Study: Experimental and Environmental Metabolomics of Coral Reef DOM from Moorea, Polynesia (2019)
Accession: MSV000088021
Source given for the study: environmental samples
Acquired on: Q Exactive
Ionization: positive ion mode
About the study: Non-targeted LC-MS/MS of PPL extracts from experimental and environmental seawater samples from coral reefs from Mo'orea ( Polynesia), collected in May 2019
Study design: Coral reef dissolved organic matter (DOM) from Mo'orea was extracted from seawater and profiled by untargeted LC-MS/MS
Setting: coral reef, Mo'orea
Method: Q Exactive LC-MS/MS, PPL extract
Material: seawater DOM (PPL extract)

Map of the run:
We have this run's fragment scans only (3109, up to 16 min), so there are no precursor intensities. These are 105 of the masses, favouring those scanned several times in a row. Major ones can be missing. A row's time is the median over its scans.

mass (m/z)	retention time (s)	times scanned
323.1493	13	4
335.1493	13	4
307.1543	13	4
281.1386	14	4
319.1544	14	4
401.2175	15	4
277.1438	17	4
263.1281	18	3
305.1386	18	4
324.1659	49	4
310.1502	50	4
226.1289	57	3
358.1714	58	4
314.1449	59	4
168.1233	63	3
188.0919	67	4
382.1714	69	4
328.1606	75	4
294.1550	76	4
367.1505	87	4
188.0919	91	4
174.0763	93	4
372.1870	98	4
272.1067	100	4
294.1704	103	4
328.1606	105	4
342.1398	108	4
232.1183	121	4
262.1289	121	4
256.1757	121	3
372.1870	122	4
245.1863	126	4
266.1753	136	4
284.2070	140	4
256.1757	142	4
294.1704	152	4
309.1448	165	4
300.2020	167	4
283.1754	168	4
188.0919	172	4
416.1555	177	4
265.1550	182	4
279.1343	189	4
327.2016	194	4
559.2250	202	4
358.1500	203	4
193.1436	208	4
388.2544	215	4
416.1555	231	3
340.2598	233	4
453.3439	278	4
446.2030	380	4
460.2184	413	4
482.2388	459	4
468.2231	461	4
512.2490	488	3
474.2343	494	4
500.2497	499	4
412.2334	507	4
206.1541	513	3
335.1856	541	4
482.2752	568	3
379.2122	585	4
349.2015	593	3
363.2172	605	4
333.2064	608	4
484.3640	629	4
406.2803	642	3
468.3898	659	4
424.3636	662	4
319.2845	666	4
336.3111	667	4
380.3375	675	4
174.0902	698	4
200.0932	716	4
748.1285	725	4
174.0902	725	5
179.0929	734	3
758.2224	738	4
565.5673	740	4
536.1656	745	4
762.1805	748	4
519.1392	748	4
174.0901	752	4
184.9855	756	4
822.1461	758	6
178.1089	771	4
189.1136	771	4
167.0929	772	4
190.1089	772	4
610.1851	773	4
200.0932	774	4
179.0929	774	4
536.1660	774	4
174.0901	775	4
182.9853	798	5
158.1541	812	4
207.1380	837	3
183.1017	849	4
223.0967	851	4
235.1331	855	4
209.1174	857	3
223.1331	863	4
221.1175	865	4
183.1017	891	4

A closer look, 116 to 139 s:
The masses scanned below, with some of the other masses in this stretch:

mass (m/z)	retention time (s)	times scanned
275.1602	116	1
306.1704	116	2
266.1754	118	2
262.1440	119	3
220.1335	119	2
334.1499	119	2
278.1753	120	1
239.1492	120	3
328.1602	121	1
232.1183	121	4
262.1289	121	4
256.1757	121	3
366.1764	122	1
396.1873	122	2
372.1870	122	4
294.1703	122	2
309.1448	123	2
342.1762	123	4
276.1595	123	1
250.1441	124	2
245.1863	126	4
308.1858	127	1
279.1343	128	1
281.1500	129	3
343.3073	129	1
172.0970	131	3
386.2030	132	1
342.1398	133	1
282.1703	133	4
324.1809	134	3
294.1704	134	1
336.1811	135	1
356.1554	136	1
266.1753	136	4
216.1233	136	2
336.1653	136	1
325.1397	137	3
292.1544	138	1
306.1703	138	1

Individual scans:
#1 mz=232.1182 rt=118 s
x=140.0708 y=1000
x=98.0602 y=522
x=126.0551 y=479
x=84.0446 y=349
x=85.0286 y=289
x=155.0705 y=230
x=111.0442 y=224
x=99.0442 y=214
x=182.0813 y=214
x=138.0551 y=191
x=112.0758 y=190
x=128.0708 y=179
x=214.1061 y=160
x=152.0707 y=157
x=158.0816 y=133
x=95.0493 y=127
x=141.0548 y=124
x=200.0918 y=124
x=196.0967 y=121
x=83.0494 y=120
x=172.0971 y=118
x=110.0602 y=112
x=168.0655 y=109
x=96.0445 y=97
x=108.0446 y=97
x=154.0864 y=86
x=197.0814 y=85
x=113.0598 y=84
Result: Ion formula C10H18NO5+; adduct and structure open. Confidence 1.00.
Fragment ions:
200.0918: C9H14NO4+ (CH4O lost)
197.0814: C10H13O4+ (H2O + NH3 lost)
196.0967: C10H14NO3+ (2 H2O lost)
182.0813: C9H12NO3+
172.0971: C8H14NO3+ (C2H4O2 lost)
168.0655: C8H10NO3+
158.0816: C7H12NO3+ (C3H6O2 lost)
155.0705: C8H11O3+ (C2H7NO2 lost)
154.0864: C8H12NO2+ (C2H6O3 lost)
152.0707: C8H10NO2+
141.0548: C7H9O3+ (C3H9NO2 lost)
140.0708: C7H10NO2+ (C3H8O3 lost)
138.0551: C7H8NO2+
128.0708: C6H10NO2+
126.0551: C6H8NO2+
113.0598: C6H9O2+
112.0758: C6H10NO+
111.0442: C6H7O2+
110.0602: C6H8NO+
108.0446: C6H6NO+
99.0442: C5H7O2+
98.0602: C5H8NO+
96.0445: C5H6NO+
95.0493: C6H7O+
85.0286: C4H5O2+
84.0446: C4H6NO+
83.0494: C5H7O+

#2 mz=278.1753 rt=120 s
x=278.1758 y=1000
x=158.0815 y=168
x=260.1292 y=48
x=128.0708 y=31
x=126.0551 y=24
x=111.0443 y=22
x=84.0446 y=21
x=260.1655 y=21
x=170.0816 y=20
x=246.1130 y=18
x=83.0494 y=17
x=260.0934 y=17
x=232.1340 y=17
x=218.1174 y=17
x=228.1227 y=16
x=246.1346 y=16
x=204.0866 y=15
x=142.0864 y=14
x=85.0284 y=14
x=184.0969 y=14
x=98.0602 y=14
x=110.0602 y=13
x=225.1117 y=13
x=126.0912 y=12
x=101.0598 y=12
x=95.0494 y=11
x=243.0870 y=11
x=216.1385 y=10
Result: Ion formula C16H24NO3+; adduct and structure open. Confidence 0.98.
Fragment ions:
278.1758: C16H24NO3+ precursor
260.1655: C16H22NO2+ (H2O lost)
232.1340: C14H18NO2+ (C2H6O lost)
218.1174: C13H16NO2+ (C3H8O lost)
216.1385: C14H18NO+ (C2H6O2 lost)
184.0969: C9H14NO3+ (C7H10 lost)
170.0816: C8H12NO3+
158.0815: C7H12NO3+
142.0864: C7H12NO2+
128.0708: C6H10NO2+
126.0912: C7H12NO+
126.0551: C6H8NO2+
111.0443: C6H7O2+
110.0602: C6H8NO+
101.0598: C5H9O2+
98.0602: C5H8NO+
95.0494: C6H7O+
85.0284: C4H5O2+
84.0446: C4H6NO+
83.0494: C5H7O+

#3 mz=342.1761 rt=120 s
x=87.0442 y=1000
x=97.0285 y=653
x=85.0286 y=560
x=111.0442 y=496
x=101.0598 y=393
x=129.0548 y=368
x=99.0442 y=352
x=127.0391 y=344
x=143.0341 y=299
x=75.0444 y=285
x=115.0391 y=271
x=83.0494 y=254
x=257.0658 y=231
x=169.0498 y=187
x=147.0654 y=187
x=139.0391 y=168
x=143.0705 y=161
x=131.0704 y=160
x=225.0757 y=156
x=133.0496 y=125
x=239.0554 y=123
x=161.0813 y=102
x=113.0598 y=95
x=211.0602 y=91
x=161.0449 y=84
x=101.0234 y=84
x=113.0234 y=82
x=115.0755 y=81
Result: C13H28NO9+; most likely C13H24O9 as [M+NH4]+. No structure assigned. Confidence 0.92. Class: Organooxygen compounds.
Fragment ions:
225.0757: C11H13O5+
211.0602: C10H11O5+
169.0498: C8H9O4+
161.0813: C7H13O4+
161.0449: C6H9O5+
147.0654: C6H11O4+
143.0705: C7H11O3+
143.0341: C6H7O4+
139.0391: C7H7O3+
133.0496: C5H9O4+
131.0704: C6H11O3+
129.0548: C6H9O3+
127.0391: C6H7O3+
115.0755: C6H11O2+
115.0391: C5H7O3+
113.0598: C6H9O2+
113.0234: C5H5O3+
111.0442: C6H7O2+
101.0598: C5H9O2+
101.0234: C4H5O3+
99.0442: C5H7O2+
97.0285: C5H5O2+
87.0442: C4H7O2+
85.0286: C4H5O2+
83.0494: C5H7O+
75.0444: C3H7O2+

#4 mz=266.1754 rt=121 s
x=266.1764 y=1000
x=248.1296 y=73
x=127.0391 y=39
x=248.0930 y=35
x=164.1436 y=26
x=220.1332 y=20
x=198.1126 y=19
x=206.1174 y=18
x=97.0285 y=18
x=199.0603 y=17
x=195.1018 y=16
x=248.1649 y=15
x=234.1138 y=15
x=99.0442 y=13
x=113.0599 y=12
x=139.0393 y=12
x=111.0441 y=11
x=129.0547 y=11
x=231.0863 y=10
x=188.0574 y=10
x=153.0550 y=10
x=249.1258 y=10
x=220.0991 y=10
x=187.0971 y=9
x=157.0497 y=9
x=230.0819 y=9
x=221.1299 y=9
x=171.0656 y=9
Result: Ion formula C15H24NO3+; adduct and structure open. Confidence 0.93.
Fragment ions:
266.1764: C15H24NO3+ precursor
248.1649: C15H22NO2+ (H2O lost)
220.1332: C13H18NO2+ (C2H6O lost)
206.1174: C12H16NO2+ (C3H8O lost)
198.1126: C10H16NO3+ (C5H8 lost)
195.1018: C11H15O3+ (C4H9N lost)
164.1436: C11H18N+
153.0550: C8H9O3+
139.0393: C7H7O3+
129.0547: C6H9O3+
127.0391: C6H7O3+
113.0599: C6H9O2+
111.0441: C6H7O2+
99.0442: C5H7O2+
97.0285: C5H5O2+

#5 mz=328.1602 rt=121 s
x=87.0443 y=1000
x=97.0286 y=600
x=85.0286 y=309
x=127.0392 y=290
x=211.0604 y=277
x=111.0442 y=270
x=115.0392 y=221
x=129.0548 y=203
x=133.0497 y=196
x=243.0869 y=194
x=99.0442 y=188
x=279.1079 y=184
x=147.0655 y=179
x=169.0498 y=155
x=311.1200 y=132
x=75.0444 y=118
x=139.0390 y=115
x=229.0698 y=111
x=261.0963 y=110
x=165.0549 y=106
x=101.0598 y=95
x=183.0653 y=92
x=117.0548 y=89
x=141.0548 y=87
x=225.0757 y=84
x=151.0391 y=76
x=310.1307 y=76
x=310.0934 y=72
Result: C12H26NO9+; most likely C12H22O9 as [M+NH4]+. No structure assigned. Confidence 0.98. Class: Organooxygen compounds.
Fragment ions:
279.1079: C11H19O8+
261.0963: C11H17O7+
243.0869: C11H15O6+
225.0757: C11H13O5+
211.0604: C10H11O5+
183.0653: C9H11O4+
169.0498: C8H9O4+
165.0549: C9H9O3+
151.0391: C8H7O3+
147.0655: C6H11O4+
141.0548: C7H9O3+
139.0390: C7H7O3+
133.0497: C5H9O4+
129.0548: C6H9O3+
127.0392: C6H7O3+
117.0548: C5H9O3+
115.0392: C5H7O3+
111.0442: C6H7O2+
101.0598: C5H9O2+
99.0442: C5H7O2+
97.0286: C5H5O2+
87.0443: C4H7O2+
85.0286: C4H5O2+
75.0444: C3H7O2+

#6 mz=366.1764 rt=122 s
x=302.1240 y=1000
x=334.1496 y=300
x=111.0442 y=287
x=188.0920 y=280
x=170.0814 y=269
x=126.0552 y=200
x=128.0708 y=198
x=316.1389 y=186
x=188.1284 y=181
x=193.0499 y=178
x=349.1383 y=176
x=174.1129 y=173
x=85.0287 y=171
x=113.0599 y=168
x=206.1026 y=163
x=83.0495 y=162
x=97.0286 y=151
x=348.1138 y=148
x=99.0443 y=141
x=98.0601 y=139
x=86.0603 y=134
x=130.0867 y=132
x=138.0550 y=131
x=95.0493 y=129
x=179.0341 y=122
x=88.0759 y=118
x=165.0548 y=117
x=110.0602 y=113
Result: C15H28NO9+; most likely C15H27NO9 as [M+H]+. No structure assigned. Confidence 0.95. Class: Organooxygen compounds.
Fragment ions:
334.1496: C14H24NO8+ (CH4O lost)
316.1389: C14H22NO7+
302.1240: C13H20NO7+
206.1026: C8H16NO5+
193.0499: C10H9O4+
188.1284: C9H18NO3+
188.0920: C8H14NO4+
179.0341: C9H7O4+
174.1129: C8H16NO3+
170.0814: C8H12NO3+
165.0548: C9H9O3+
138.0550: C7H8NO2+
130.0867: C6H12NO2+
128.0708: C6H10NO2+
126.0552: C6H8NO2+
113.0599: C6H9O2+
111.0442: C6H7O2+
110.0602: C6H8NO+
99.0443: C5H7O2+
98.0601: C5H8NO+
97.0286: C5H5O2+
95.0493: C6H7O+
88.0759: C4H10NO+
86.0603: C4H8NO+
85.0287: C4H5O2+
83.0495: C5H7O+

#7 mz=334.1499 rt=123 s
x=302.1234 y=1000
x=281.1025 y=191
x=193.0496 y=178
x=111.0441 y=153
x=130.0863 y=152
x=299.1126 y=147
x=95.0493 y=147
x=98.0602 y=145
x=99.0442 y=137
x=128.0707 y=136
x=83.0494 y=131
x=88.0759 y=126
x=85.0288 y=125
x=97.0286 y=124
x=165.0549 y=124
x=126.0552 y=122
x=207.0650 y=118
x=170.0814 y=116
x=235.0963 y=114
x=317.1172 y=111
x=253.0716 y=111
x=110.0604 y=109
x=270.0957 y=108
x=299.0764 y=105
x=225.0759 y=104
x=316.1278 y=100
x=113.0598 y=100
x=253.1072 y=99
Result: Ion formula C14H24NO8+; adduct and structure open. Confidence 0.91.
Fragment ions:
302.1234: C13H20NO7+ (CH4O lost)
299.1126: C14H19O7+ (H2O + NH3 lost)
281.1025: C14H17O6+ (2 H2O + NH3 lost)
253.1072: C13H17O5+
253.0716: C12H13O6+
235.0963: C13H15O4+
225.0759: C11H13O5+
207.0650: C11H11O4+
170.0814: C8H12NO3+
165.0549: C9H9O3+
113.0598: C6H9O2+
111.0441: C6H7O2+
99.0442: C5H7O2+
97.0286: C5H5O2+
95.0493: C6H7O+
85.0288: C4H5O2+
83.0494: C5H7O+

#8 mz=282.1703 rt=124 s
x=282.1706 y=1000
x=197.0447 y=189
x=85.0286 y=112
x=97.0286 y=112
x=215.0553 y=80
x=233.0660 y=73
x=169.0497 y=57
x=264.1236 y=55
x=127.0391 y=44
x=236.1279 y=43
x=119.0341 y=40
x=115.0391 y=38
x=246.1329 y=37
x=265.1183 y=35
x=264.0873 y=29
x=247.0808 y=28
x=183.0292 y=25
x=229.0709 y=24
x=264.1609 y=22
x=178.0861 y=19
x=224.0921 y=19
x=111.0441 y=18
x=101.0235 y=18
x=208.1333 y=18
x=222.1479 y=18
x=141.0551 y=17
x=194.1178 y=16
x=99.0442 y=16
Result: Tentative composition C15H24NO4+.

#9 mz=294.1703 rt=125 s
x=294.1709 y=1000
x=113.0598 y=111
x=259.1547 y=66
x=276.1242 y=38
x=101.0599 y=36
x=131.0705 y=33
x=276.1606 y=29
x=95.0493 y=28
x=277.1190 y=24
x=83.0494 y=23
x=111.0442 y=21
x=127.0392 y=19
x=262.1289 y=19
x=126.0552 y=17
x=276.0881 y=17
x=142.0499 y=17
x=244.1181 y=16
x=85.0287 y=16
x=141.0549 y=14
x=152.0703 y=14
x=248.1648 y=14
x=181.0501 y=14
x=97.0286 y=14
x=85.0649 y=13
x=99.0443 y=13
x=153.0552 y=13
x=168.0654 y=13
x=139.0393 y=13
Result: Ion formula C16H24NO4+; adduct and structure open. Confidence 0.96.
Fragment ions:
294.1709: C16H24NO4+ precursor
276.1606: C16H22NO3+ (H2O lost)
248.1648: C15H22NO2+ (CH2O2 lost)
181.0501: C9H9O4+
168.0654: C8H10NO3+
153.0552: C8H9O3+
152.0703: C8H10NO2+
142.0499: C6H8NO3+
141.0549: C7H9O3+
139.0393: C7H7O3+
131.0705: C6H11O3+
127.0392: C6H7O3+
126.0552: C6H8NO2+
113.0598: C6H9O2+
111.0442: C6H7O2+
101.0599: C5H9O2+
99.0443: C5H7O2+
97.0286: C5H5O2+
95.0493: C6H7O+
85.0649: C5H9O+
85.0287: C4H5O2+
83.0494: C5H7O+

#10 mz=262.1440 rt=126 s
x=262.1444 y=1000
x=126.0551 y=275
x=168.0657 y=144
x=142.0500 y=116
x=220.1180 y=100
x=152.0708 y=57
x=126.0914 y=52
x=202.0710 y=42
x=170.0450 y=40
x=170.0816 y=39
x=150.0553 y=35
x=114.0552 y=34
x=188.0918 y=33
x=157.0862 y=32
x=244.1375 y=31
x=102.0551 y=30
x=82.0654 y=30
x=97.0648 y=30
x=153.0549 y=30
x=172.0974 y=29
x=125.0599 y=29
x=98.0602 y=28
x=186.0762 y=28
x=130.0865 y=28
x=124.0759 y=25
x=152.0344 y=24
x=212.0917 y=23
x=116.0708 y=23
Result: Ion formula C15H20NO3+; adduct and structure open. Confidence 0.91.
Fragment ions:
262.1444: C15H20NO3+ precursor
172.0974: C8H14NO3+ (C7H6 lost)
170.0816: C8H12NO3+ (C7H8 lost)
168.0657: C8H10NO3+ (C7H10 lost)
157.0862: C8H13O3+
153.0549: C8H9O3+
152.0708: C8H10NO2+
152.0344: C7H6NO3+
150.0553: C8H8NO2+
142.0500: C6H8NO3+
130.0865: C6H12NO2+
126.0914: C7H12NO+
126.0551: C6H8NO2+
125.0599: C7H9O2+
124.0759: C7H10NO+
116.0708: C5H10NO2+
114.0552: C5H8NO2+
102.0551: C4H8NO2+
98.0602: C5H8NO+
97.0648: C6H9O+
82.0654: C5H8N+

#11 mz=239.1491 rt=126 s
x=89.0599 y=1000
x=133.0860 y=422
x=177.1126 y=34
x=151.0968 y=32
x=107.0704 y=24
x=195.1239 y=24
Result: Ion formula C10H23O6+; adduct and structure open. Confidence 1.00. Class: Organooxygen compounds. May be an in-source fragment.
Fragment ions:
133.0860: C6H13O3+
89.0599: C4H9O2+

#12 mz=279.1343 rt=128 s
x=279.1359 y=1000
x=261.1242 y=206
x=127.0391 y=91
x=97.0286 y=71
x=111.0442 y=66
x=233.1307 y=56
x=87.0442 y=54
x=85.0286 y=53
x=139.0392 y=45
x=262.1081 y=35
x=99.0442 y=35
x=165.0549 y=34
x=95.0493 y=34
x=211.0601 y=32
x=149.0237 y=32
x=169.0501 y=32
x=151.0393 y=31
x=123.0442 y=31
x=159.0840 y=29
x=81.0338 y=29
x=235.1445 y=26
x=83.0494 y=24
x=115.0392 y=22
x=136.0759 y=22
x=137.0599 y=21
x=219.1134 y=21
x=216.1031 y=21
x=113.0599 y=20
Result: Tentative composition C14H19N2O4+. Confidence 0.88.
Fragment ions:
279.1359: C14H19N2O4+ precursor
262.1081: C14H16NO4+ (NH3 lost)
261.1242: C14H17N2O3+ (H2O lost)
235.1445: C13H19N2O2+ (CO2 lost)
219.1134: C12H15N2O2+ (C2H4O2 lost)
216.1031: C13H14NO2+ (CH5NO2 lost)
169.0501: C8H9O4+
165.0549: C9H9O3+
151.0393: C8H7O3+
149.0237: C8H5O3+
139.0392: C7H7O3+
137.0599: C8H9O2+
136.0759: C8H10NO+
127.0391: C6H7O3+
123.0442: C7H7O2+
115.0392: C5H7O3+
113.0599: C6H9O2+
111.0442: C6H7O2+
99.0442: C5H7O2+
97.0286: C5H5O2+
95.0493: C6H7O+
87.0442: C4H7O2+
85.0286: C4H5O2+
83.0494: C5H7O+
81.0338: C5H5O+

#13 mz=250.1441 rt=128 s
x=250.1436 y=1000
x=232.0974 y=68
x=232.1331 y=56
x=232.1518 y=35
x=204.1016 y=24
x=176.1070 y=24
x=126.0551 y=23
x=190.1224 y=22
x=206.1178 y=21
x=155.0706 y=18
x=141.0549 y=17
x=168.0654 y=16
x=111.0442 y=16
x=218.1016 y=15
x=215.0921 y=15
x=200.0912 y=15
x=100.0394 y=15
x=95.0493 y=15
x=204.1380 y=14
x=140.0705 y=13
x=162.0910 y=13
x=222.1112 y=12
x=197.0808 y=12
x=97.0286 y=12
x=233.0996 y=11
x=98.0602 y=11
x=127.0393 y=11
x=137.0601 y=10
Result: Ion formula C14H20NO3+; adduct and structure open. Confidence 0.99.
Fragment ions:
250.1436: C14H20NO3+ precursor
232.1331: C14H18NO2+ (H2O lost)
206.1178: C12H16NO2+ (C2H4O lost)
204.1380: C13H18NO+ (CH2O2 lost)
204.1016: C12H14NO2+ (C2H6O lost)
190.1224: C12H16NO+ (C2H4O2 lost)
176.1070: C11H14NO+ (C3H6O2 lost)
168.0654: C8H10NO3+ (C6H10 lost)
162.0910: C10H12NO+ (C4H8O2 lost)
155.0706: C8H11O3+ (C6H9N lost)
141.0549: C7H9O3+
140.0705: C7H10NO2+
137.0601: C8H9O2+
127.0393: C6H7O3+
126.0551: C6H8NO2+
111.0442: C6H7O2+
100.0394: C4H6NO2+
98.0602: C5H8NO+
97.0286: C5H5O2+
95.0493: C6H7O+

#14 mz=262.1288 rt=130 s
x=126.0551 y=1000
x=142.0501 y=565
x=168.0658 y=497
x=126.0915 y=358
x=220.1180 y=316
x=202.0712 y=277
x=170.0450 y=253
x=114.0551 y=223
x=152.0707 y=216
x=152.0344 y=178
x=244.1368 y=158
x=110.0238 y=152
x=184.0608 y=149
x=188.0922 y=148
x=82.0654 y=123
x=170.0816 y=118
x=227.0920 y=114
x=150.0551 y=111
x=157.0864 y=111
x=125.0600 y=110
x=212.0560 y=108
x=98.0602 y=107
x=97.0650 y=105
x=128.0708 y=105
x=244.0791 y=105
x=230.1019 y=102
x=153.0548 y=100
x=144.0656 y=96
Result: Ion formula C11H20NO6+; adduct and structure open. Confidence 1.00.
Fragment ions:
230.1019: C10H16NO5+ (CH4O lost)
227.0920: C11H15O5+ (H2O + NH3 lost)
220.1180: C9H18NO5+ (C2H2O lost)
202.0712: C8H12NO5+ (C3H8O lost)
188.0922: C8H14NO4+ (C3H6O2 lost)
184.0608: C8H10NO4+
170.0816: C8H12NO3+ (C3H8O3 lost)
168.0658: C8H10NO3+
157.0864: C8H13O3+
153.0548: C8H9O3+
152.0707: C8H10NO2+
150.0551: C8H8NO2+
144.0656: C6H10NO3+
142.0501: C6H8NO3+
128.0708: C6H10NO2+
126.0915: C7H12NO+
126.0551: C6H8NO2+
125.0600: C7H9O2+
114.0551: C5H8NO2+
110.0238: C5H4NO2+
98.0602: C5H8NO+
97.0650: C6H9O+
82.0654: C5H8N+

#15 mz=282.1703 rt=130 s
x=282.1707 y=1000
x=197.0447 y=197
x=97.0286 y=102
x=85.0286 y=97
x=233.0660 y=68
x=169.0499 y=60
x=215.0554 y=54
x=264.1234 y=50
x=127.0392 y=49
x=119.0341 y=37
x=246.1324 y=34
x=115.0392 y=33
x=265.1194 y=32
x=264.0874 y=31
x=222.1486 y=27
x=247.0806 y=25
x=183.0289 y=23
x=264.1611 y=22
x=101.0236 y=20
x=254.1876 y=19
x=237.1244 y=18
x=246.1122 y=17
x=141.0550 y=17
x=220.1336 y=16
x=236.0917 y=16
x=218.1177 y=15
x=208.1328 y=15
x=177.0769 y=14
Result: Tentative composition C15H24NO4+.

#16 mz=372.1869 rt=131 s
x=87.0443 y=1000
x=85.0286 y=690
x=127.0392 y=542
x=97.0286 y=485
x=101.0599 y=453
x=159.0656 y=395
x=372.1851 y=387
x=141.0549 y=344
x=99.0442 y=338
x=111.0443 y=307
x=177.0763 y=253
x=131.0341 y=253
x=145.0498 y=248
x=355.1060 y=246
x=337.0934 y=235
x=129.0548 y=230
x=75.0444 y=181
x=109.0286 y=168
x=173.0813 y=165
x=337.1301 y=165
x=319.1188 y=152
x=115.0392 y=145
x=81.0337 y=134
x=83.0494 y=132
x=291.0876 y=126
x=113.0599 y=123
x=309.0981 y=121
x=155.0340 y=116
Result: C14H30NO10+; most likely C14H26O10 as [M+NH4]+. No structure assigned. Confidence 0.96. Class: Organooxygen compounds.
Fragment ions:
372.1851: C14H30NO10+ precursor
177.0763: C7H13O5+
173.0813: C8H13O4+
159.0656: C7H11O4+
155.0340: C7H7O4+
145.0498: C6H9O4+
141.0549: C7H9O3+
131.0341: C5H7O4+
129.0548: C6H9O3+
127.0392: C6H7O3+
115.0392: C5H7O3+
113.0599: C6H9O2+
111.0443: C6H7O2+
109.0286: C6H5O2+
101.0599: C5H9O2+
99.0442: C5H7O2+
97.0286: C5H5O2+
87.0443: C4H7O2+
85.0286: C4H5O2+
83.0494: C5H7O+
81.0337: C5H5O+
75.0444: C3H7O2+

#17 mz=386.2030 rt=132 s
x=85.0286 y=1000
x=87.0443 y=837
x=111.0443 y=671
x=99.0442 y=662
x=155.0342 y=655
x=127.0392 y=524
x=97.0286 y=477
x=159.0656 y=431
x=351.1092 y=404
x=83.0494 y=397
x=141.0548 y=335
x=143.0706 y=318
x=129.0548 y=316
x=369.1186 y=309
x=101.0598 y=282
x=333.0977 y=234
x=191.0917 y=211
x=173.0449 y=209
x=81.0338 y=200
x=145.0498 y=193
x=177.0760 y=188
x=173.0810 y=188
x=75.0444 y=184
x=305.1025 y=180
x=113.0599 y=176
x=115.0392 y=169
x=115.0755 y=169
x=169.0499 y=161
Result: Low-mass fragments fit 173.0810 C8H13O4+, 173.0449 C7H9O5+, 169.0499 C8H9O4+, 159.0656 C7H11O4+, 155.0342 C7H7O4+, 145.0498 C6H9O4+, 143.0706 C7H11O3+, 141.0548 C7H9O3+, 129.0548 C6H9O3+, 127.0392 C6H7O3+, 115.0755 C6H11O2+, 115.0392 C5H7O3+, 113.0599 C6H9O2+, 111.0443 C6H7O2+, 101.0598 C5H9O2+, 99.0442 C5H7O2+, 97.0286 C5H5O2+, 87.0443 C4H7O2+, 85.0286 C4H5O2+, 83.0494 C5H7O+, 81.0338 C5H5O+, 75.0444 C3H7O2+. Formula candidates: C15H32NO10+ 0.29.

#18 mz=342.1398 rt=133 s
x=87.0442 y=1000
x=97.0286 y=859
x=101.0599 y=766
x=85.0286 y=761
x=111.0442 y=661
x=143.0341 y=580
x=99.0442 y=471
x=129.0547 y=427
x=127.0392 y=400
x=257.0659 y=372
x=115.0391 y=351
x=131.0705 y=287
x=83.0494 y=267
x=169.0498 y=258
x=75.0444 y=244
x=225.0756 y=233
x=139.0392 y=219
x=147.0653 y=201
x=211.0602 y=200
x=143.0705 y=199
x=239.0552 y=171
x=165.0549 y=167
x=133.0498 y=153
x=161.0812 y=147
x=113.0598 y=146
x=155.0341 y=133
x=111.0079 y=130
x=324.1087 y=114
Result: C12H24NO10+; most likely C12H20O10 as [M+NH4]+. No structure assigned. Confidence 0.94.
Fragment ions:
257.0659: C11H13O7+
239.0552: C11H11O6+
225.0756: C11H13O5+
211.0602: C10H11O5+
169.0498: C8H9O4+
165.0549: C9H9O3+
161.0812: C7H13O4+
155.0341: C7H7O4+
147.0653: C6H11O4+
143.0705: C7H11O3+
143.0341: C6H7O4+
139.0392: C7H7O3+
133.0498: C5H9O4+
131.0705: C6H11O3+
129.0547: C6H9O3+
127.0392: C6H7O3+
115.0391: C5H7O3+
113.0598: C6H9O2+
111.0442: C6H7O2+
111.0079: C5H3O3+
101.0599: C5H9O2+
99.0442: C5H7O2+
97.0286: C5H5O2+
87.0442: C4H7O2+
85.0286: C4H5O2+
83.0494: C5H7O+
75.0444: C3H7O2+

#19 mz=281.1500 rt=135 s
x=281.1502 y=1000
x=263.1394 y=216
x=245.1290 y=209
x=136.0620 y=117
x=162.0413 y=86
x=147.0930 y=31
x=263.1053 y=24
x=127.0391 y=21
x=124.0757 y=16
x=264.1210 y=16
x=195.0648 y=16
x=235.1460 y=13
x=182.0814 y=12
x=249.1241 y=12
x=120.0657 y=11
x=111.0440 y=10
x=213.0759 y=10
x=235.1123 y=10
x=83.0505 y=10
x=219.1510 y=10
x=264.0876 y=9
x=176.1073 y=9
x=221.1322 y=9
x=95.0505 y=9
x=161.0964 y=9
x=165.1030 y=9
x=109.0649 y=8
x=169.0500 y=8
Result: Tentative composition C14H21N2O4+. Confidence 0.57.
Fragment ions:
281.1502: C14H21N2O4+ precursor
263.1394: C14H19N2O3+ (H2O lost)
249.1241: C13H17N2O3+ (CH4O lost)
245.1290: C14H17N2O2+ (2 H2O lost)
195.0648: C10H11O4+ (C4H10N2 lost)
182.0814: C9H12NO3+ (C5H9NO lost)
176.1073: C11H14NO+
127.0391: C6H7O3+
124.0757: C7H10NO+
120.0657: C4H10NO3+
111.0440: C6H7O2+

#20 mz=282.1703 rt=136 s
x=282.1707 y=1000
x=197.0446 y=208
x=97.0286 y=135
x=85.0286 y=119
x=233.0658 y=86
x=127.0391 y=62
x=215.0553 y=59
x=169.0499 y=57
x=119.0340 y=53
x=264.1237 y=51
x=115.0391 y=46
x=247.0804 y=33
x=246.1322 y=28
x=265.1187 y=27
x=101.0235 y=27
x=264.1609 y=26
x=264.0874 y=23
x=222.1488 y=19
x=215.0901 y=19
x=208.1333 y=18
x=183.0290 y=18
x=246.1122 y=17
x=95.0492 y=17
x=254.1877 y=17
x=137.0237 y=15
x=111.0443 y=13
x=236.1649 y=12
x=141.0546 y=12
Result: Tentative composition C15H24NO4+.

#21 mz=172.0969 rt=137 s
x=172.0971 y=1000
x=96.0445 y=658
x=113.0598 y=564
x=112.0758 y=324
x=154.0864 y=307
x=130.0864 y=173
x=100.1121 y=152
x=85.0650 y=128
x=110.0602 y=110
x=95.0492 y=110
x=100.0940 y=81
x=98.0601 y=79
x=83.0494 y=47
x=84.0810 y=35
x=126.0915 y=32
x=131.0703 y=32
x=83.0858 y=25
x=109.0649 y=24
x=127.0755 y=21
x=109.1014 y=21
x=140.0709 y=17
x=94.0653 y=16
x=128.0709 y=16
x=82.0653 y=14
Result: Ion formula C8H14NO3+; adduct and structure open. Confidence 0.99.
Fragment ions:
172.0971: C8H14NO3+ precursor
154.0864: C8H12NO2+ (H2O lost)
131.0703: C6H11O3+ (C2H3N lost)
130.0864: C6H12NO2+ (C2H2O lost)
126.0915: C7H12NO+ (CH2O2 lost)
113.0598: C6H9O2+ (C2H5NO lost)
112.0758: C6H10NO+ (C2H4O2 lost)
110.0602: C6H8NO+ (C2H6O2 lost)
100.1121: C6H14N+ (C2O3 lost)
98.0601: C5H8NO+ (C3H6O2 lost)
96.0445: C5H6NO+ (C3H8O2 lost)
95.0492: C6H7O+ (C2H7NO2 lost)
85.0650: C5H9O+ (C3H5NO2 lost)
84.0810: C5H10N+ (C3H4O3 lost)
83.0494: C5H7O+ (C3H7NO2 lost)

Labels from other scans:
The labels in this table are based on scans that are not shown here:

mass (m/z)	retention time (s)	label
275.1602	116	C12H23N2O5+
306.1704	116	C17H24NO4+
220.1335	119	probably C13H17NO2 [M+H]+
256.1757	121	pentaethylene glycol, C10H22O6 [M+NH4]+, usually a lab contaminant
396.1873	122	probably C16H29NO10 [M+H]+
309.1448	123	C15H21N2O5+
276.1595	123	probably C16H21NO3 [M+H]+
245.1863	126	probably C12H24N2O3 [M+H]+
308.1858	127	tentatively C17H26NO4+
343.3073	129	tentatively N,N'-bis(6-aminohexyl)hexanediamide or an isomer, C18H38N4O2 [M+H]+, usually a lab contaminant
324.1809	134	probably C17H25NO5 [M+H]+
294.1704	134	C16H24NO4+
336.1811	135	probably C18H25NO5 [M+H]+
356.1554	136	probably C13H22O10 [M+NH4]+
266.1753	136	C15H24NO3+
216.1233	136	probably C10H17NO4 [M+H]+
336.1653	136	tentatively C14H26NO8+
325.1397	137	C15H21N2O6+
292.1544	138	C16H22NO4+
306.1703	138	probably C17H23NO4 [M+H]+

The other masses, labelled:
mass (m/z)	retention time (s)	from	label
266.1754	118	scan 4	C15H24NO3+
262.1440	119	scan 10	C15H20NO3+
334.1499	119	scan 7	C14H24NO8+
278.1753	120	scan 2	C16H24NO3+
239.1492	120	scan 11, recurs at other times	C10H23O6+ (perhaps background, or a peak's tail)
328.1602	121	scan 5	probably C12H22O9 [M+NH4]+
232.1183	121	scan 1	C10H18NO5+
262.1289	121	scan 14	C11H20NO6+
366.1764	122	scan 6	probably C15H27NO9 [M+H]+
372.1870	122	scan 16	probably C14H26O10 [M+NH4]+
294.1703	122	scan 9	C16H24NO4+
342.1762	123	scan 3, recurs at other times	probably C13H24O9 [M+NH4]+ (perhaps background, or a peak's tail)
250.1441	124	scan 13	C14H20NO3+
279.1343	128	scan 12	tentatively C14H19N2O4+
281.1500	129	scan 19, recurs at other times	tentatively C14H21N2O4+ (perhaps background, or a peak's tail)
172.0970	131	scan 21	C8H14NO3+
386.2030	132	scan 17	unknown
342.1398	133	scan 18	probably C12H20O10 [M+NH4]+
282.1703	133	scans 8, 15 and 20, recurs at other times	tentatively C15H24NO4+ (perhaps background, or a peak's tail)